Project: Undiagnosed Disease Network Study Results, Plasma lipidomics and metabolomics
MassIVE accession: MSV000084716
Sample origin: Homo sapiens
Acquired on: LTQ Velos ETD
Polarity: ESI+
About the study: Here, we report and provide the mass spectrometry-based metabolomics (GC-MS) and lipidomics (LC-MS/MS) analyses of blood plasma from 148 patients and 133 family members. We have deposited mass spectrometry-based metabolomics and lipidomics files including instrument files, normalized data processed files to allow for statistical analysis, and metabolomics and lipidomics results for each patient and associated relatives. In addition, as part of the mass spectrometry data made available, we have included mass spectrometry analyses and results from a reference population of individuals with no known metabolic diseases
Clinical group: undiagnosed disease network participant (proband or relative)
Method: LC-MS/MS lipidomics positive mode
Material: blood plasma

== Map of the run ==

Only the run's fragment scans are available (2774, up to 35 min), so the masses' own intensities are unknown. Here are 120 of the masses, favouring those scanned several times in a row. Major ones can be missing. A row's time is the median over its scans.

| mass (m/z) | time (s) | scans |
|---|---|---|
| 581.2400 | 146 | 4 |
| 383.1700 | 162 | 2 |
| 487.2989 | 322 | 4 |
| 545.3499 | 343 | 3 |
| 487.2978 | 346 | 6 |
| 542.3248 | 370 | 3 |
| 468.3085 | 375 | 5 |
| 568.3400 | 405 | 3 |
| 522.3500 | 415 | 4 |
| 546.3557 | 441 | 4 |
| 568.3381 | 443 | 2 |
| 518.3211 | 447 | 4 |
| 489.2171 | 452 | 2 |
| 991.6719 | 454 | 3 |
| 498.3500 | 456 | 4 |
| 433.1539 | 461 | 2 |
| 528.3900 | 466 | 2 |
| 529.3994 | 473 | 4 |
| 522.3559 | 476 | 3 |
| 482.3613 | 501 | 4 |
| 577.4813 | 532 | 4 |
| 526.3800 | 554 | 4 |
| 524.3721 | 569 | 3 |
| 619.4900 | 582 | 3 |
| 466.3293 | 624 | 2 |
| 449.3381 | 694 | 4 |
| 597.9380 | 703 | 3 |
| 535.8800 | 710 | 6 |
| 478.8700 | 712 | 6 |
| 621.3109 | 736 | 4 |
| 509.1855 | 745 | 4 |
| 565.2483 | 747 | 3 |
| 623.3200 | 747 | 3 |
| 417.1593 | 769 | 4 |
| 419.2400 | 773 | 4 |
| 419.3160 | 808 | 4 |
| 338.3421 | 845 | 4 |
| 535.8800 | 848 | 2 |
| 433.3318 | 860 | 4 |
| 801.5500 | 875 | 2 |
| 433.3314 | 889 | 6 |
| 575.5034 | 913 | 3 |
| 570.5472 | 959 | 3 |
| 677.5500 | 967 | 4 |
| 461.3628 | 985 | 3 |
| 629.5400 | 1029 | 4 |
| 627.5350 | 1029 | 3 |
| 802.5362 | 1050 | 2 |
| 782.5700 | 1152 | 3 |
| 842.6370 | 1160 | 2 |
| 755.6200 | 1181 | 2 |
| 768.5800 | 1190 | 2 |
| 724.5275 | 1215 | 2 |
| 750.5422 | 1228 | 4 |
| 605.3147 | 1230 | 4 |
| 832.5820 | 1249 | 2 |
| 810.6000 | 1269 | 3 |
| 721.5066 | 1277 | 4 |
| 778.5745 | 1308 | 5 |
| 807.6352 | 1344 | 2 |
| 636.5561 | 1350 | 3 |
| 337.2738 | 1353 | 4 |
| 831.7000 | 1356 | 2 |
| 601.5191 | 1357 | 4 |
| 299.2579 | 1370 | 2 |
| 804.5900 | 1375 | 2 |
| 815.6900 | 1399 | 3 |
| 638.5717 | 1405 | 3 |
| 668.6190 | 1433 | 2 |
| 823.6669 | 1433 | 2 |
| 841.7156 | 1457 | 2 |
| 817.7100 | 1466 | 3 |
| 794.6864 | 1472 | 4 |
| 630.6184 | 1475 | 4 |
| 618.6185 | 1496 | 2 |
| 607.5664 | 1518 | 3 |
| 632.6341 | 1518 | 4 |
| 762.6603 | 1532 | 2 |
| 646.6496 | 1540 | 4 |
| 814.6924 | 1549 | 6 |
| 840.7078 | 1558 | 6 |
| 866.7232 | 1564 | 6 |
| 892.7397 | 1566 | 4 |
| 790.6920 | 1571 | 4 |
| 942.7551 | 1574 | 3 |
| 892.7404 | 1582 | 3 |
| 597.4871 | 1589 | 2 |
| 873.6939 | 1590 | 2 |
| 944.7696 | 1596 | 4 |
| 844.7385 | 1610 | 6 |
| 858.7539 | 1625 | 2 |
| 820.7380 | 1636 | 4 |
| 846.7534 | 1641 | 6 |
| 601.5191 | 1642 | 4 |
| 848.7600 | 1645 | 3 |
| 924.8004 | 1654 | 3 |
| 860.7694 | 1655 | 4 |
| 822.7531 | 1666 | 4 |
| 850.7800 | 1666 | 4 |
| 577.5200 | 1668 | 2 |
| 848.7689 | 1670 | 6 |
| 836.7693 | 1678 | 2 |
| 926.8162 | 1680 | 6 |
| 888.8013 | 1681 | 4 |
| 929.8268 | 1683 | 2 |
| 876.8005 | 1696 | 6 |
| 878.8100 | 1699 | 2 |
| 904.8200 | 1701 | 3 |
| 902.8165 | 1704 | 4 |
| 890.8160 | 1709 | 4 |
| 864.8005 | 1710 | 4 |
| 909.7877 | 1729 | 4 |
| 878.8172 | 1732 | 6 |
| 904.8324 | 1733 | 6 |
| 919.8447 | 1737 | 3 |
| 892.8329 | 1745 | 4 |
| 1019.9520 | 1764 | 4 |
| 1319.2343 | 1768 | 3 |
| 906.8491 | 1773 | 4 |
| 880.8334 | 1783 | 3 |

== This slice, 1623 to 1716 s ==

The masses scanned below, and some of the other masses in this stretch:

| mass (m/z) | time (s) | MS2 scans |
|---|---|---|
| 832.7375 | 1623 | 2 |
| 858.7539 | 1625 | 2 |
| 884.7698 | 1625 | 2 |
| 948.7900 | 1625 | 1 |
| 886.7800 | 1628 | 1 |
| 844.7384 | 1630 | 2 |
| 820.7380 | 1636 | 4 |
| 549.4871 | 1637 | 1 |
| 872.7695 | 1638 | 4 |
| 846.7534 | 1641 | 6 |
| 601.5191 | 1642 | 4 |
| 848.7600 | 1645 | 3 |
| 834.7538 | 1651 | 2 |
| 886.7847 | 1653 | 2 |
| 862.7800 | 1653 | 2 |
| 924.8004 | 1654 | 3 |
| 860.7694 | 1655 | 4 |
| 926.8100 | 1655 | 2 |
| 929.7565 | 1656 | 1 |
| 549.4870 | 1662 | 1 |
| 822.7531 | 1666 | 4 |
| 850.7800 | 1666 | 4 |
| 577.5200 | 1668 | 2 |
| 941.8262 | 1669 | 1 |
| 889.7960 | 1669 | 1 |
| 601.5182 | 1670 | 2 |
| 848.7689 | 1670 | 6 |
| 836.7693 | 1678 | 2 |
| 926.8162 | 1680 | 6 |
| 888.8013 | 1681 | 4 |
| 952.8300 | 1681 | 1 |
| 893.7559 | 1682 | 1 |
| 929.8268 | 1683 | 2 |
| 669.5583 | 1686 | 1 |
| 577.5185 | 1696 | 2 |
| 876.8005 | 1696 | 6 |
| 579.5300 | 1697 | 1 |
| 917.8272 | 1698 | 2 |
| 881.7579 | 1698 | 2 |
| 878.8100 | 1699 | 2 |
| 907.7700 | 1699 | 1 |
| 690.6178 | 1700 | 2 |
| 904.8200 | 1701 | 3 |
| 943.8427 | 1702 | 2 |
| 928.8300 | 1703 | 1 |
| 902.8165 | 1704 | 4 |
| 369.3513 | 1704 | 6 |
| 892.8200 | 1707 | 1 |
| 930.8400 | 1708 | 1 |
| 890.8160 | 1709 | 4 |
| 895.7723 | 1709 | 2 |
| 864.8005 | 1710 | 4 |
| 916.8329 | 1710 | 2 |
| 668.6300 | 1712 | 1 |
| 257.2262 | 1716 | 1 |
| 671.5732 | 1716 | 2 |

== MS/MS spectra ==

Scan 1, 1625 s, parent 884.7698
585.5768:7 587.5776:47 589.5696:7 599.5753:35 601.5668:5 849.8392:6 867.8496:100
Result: Ion formula probably C56H102NO6+. Some main peaks are unassigned, so the spectrum may be mixed.

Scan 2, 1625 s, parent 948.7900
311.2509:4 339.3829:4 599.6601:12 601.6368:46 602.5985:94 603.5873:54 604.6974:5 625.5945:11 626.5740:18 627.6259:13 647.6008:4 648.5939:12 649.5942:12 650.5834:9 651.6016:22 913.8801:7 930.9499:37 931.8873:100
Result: Ion formula probably C61H104NO6+. What was isolated is the M+2 isotope of that ion.

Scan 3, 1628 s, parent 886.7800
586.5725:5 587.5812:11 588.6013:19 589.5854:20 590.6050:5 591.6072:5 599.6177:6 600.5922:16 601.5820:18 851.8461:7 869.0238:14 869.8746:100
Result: Ion formula probably C56H104NO6+. A better scan would help confirm this. Some main peaks are unassigned, so the spectrum may be mixed.

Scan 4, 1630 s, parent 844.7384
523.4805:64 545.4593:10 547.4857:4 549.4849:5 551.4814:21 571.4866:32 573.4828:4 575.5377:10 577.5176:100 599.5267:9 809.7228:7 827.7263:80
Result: Ion formula probably C53H98NO6+.

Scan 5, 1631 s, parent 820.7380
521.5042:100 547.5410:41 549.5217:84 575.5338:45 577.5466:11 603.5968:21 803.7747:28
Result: Ion formula C51H98NO6+; adduct and structure open. A better scan would help confirm this.

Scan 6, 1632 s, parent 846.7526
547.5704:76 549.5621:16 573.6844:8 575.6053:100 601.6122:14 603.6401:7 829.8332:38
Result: Ion formula C53H100NO6+; adduct and structure open. A better scan would help confirm this.

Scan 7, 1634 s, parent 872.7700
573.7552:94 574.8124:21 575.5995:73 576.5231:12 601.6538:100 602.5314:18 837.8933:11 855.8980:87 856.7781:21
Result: Ion formula probably C55H102NO6+.

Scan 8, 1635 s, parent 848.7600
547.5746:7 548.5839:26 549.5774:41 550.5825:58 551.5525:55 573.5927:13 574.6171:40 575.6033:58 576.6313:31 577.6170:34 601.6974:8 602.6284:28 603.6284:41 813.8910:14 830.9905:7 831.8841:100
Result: Ion formula probably C53H100NO6+. What was isolated is the M+2 isotope of that ion.

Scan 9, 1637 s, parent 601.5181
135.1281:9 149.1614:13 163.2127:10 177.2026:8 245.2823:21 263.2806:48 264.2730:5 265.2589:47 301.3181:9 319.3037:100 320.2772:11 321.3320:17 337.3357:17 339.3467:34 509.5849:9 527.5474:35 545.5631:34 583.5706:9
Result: Ion formula probably C39H69O4+. A better scan would help confirm this.

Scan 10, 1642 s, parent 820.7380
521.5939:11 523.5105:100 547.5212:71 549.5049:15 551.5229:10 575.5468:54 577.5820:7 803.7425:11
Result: Ion formula C51H98NO6+; adduct and structure open. A better scan would help confirm this.

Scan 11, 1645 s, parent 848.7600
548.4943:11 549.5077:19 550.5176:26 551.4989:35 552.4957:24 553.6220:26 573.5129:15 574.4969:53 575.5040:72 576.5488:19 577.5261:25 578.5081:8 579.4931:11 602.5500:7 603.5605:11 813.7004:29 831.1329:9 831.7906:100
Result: Ion formula C53H100NO6+; adduct and structure open. What was isolated is the M+2 isotope of that ion.

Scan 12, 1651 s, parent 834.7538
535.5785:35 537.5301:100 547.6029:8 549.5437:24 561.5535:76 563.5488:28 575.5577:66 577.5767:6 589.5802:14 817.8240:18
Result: Ion formula C52H100NO6+; adduct and structure open. A better scan would help confirm this.

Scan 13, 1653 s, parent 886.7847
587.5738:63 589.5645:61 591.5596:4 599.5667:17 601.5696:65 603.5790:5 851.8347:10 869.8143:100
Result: Ion formula probably C56H104NO6+. A better scan would help confirm this.

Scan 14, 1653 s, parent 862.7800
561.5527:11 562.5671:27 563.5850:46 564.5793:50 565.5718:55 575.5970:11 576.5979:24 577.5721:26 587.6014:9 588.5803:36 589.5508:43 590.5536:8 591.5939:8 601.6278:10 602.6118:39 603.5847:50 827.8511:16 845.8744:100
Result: Ion formula probably C54H102NO6+. What was isolated is the M+2 isotope of that ion.

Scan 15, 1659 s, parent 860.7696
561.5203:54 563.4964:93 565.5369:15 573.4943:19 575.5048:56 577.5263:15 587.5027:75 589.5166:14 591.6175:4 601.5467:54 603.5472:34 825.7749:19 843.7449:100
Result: Lipid: TG 51:3 (C54H98O6, [M+NH4]+).
Fragment ions:
575.5048 C37H67O4+
587.5027 C38H67O4+
589.5166 C38H69O4+
843.7449 C54H99O6+ (NH3 lost)

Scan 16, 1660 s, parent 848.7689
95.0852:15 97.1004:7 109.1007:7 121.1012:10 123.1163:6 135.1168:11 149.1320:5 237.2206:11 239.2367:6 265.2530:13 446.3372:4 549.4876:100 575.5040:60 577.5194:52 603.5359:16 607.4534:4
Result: [M+NH4]+ of TG 50:2, C53H98O6 (rule-based lipid annotation).
Fragment ions:
95.0852 C7H11+
97.1004 C7H13+
109.1007 C8H13+
121.1012 C9H13+
123.1163 C9H15+
135.1168 C10H15+
149.1320 C11H17+
237.2206 C16H29O+
239.2367 C16H31O+
265.2530 C18H33O+
549.4876 C35H65O4+
575.5040 C37H67O4+
577.5194 C37H69O4+
603.5359 C39H71O4+

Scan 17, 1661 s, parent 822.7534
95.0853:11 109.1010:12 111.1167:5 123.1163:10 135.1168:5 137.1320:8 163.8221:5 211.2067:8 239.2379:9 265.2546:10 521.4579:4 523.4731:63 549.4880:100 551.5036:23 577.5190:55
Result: Lipid: TG 48:1 (C51H96O6, [M+NH4]+).
Fragment ions:
95.0853 C7H11+
109.1010 C8H13+
111.1167 C8H15+
123.1163 C9H15+
135.1168 C10H15+
137.1320 C10H17+
211.2067 C14H27O+
239.2379 C16H31O+
521.4579 C33H61O4+
523.4731 C33H63O4+
549.4880 C35H65O4+
551.5036 C35H67O4+
577.5190 C37H69O4+

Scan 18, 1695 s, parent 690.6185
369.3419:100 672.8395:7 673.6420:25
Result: Ion formula probably C47H80NO2+. A better scan would help confirm this.

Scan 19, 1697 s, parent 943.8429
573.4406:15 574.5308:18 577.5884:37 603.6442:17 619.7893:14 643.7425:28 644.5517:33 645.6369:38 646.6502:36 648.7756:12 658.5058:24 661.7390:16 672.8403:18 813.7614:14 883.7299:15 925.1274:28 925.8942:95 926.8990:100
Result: Ion formula probably C59H111N2O6+. Another ion of the same compound would help confirm this.

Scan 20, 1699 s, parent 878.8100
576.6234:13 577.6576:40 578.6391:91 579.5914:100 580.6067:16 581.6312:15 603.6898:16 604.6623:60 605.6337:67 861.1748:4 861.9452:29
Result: Ion formula probably C55H106NO6+. What was isolated is the M+2 isotope of that ion.

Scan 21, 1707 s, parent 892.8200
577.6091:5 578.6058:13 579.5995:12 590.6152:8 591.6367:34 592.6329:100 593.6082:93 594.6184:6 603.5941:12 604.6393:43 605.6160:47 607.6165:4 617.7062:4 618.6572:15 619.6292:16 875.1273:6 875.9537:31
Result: Ion formula probably C56H108NO6+. What was isolated is the M+2 isotope of that ion.

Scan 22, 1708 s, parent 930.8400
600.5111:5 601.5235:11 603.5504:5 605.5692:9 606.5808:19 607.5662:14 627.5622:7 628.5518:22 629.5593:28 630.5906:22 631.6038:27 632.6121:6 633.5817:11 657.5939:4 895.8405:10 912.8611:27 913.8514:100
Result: Ion formula C59H110NO6+; adduct and structure open. What was isolated is the M+2 isotope of that ion.

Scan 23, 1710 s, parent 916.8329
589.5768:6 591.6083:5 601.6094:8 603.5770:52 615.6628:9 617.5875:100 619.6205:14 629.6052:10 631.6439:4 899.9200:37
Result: Ion formula probably C58H110NO6+.
Fragment ions:
591.6083 C40H79O2+
617.5875 C41H77O3+
629.6052 C39H81O5+

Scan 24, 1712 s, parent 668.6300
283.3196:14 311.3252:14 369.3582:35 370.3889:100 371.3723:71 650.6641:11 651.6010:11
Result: Ion formula probably C45H82NO2+. A better scan would help confirm this.

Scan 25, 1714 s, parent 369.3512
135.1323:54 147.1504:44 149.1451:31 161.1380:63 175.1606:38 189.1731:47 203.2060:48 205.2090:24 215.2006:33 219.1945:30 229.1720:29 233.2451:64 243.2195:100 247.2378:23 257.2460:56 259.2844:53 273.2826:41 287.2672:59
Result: Ion formula C27H45+; adduct and structure open. A better scan would help confirm this. Some main peaks are unassigned, so the spectrum may be mixed.

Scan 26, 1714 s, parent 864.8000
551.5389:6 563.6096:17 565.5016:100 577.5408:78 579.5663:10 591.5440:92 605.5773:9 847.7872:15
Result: Ion formula probably C54H106NO6+.

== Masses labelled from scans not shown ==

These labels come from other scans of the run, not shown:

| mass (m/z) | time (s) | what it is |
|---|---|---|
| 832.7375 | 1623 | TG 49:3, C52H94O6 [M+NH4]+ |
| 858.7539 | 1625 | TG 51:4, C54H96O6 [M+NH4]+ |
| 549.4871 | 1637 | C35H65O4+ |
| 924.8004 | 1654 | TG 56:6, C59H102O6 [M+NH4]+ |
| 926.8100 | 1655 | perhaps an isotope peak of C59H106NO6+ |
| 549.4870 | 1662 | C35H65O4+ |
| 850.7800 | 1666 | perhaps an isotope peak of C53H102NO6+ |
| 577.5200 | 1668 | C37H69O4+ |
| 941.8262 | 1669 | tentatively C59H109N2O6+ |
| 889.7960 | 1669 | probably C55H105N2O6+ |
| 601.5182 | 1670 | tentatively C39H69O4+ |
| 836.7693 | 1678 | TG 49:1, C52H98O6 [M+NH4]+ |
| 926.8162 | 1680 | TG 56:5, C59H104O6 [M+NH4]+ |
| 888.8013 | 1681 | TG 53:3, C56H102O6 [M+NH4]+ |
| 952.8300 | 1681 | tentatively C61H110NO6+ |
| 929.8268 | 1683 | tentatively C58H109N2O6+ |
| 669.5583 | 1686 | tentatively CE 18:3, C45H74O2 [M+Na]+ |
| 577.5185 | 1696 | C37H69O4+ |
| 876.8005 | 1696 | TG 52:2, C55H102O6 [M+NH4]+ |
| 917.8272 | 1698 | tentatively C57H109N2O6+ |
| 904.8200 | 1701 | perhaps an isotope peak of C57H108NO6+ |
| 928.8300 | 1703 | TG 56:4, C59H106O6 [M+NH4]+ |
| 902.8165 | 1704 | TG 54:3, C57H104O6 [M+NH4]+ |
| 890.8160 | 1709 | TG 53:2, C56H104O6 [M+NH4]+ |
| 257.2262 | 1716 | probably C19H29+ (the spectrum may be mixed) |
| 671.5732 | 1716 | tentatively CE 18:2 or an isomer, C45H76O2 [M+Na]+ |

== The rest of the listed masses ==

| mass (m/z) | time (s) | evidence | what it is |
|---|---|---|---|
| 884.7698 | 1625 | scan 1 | tentatively C56H102NO6+ (the spectrum may be mixed) |
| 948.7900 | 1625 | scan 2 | perhaps an isotope peak of C61H104NO6+ |
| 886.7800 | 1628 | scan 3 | tentatively C56H104NO6+ (the spectrum may be mixed) |
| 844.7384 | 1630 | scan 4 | tentatively C53H98NO6+ |
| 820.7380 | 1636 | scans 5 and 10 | probably C51H98NO6+ |
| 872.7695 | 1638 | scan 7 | tentatively C55H102NO6+ |
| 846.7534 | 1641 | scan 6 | probably C53H100NO6+ |
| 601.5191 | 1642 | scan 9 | tentatively C39H69O4+ |
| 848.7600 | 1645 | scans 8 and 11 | perhaps an isotope peak of C53H100NO6+ |
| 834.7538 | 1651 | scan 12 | probably C52H100NO6+ |
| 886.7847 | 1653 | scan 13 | tentatively C56H104NO6+ |
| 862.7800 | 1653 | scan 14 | perhaps an isotope peak of C54H102NO6+ |
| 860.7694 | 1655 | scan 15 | TG 51:3, C54H98O6 [M+NH4]+ |
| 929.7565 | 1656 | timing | probably [M+Na]+ of the molecule that gives 924.8004 (TG 56:6) |
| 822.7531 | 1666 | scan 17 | TG 48:1, C51H96O6 [M+NH4]+ |
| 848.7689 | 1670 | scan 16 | TG 50:2, C53H98O6 [M+NH4]+ |
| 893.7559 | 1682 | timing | probably [M+Na]+ of the molecule that gives 888.8013 (TG 53:3) |
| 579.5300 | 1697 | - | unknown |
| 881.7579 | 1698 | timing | probably [M+Na]+ of the molecule that gives 876.8005 (TG 52:2) |
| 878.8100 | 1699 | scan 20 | perhaps an isotope peak of C55H106NO6+ |
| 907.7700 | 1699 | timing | probably [M+Na]+ of the molecule that gives 902.8165 (TG 54:3) |
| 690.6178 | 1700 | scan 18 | tentatively C47H80NO2+ |
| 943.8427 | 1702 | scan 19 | tentatively C59H111N2O6+ |
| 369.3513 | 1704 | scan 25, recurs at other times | probably C27H45+ (the spectrum may be mixed) (perhaps background, or a peak's tail) |
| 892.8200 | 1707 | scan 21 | perhaps an isotope peak of C56H108NO6+ |
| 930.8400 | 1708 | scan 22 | perhaps an isotope peak of C59H110NO6+ |
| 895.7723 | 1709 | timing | probably [M+Na]+ of the molecule that gives 890.8160 (TG 53:2) |
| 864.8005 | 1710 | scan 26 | tentatively C54H106NO6+ |
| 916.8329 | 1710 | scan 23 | tentatively C58H110NO6+ |
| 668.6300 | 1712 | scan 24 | tentatively C45H82NO2+ |

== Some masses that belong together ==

- At 1654 s, 2 masses probably come from one molecule, TG 56:6 (C59H102O6): 924.8004 [M+NH4]+ and 929.7565 [M+Na]+.
- At 1681 s, 2 masses probably come from one molecule, TG 53:3 (C56H102O6): 888.8013 [M+NH4]+ and 893.7559 [M+Na]+.
- At 1696 s, 2 masses probably come from one molecule, TG 52:2 (C55H102O6): 876.8005 [M+NH4]+ and 881.7579 [M+Na]+.
- At 1704 s, 2 masses probably come from one molecule, TG 54:3 (C57H104O6): 902.8165 [M+NH4]+ and 907.7700 [M+Na]+.
- At 1709 s, 2 masses probably come from one molecule, TG 53:2 (C56H104O6): 890.8160 [M+NH4]+ and 895.7723 [M+Na]+.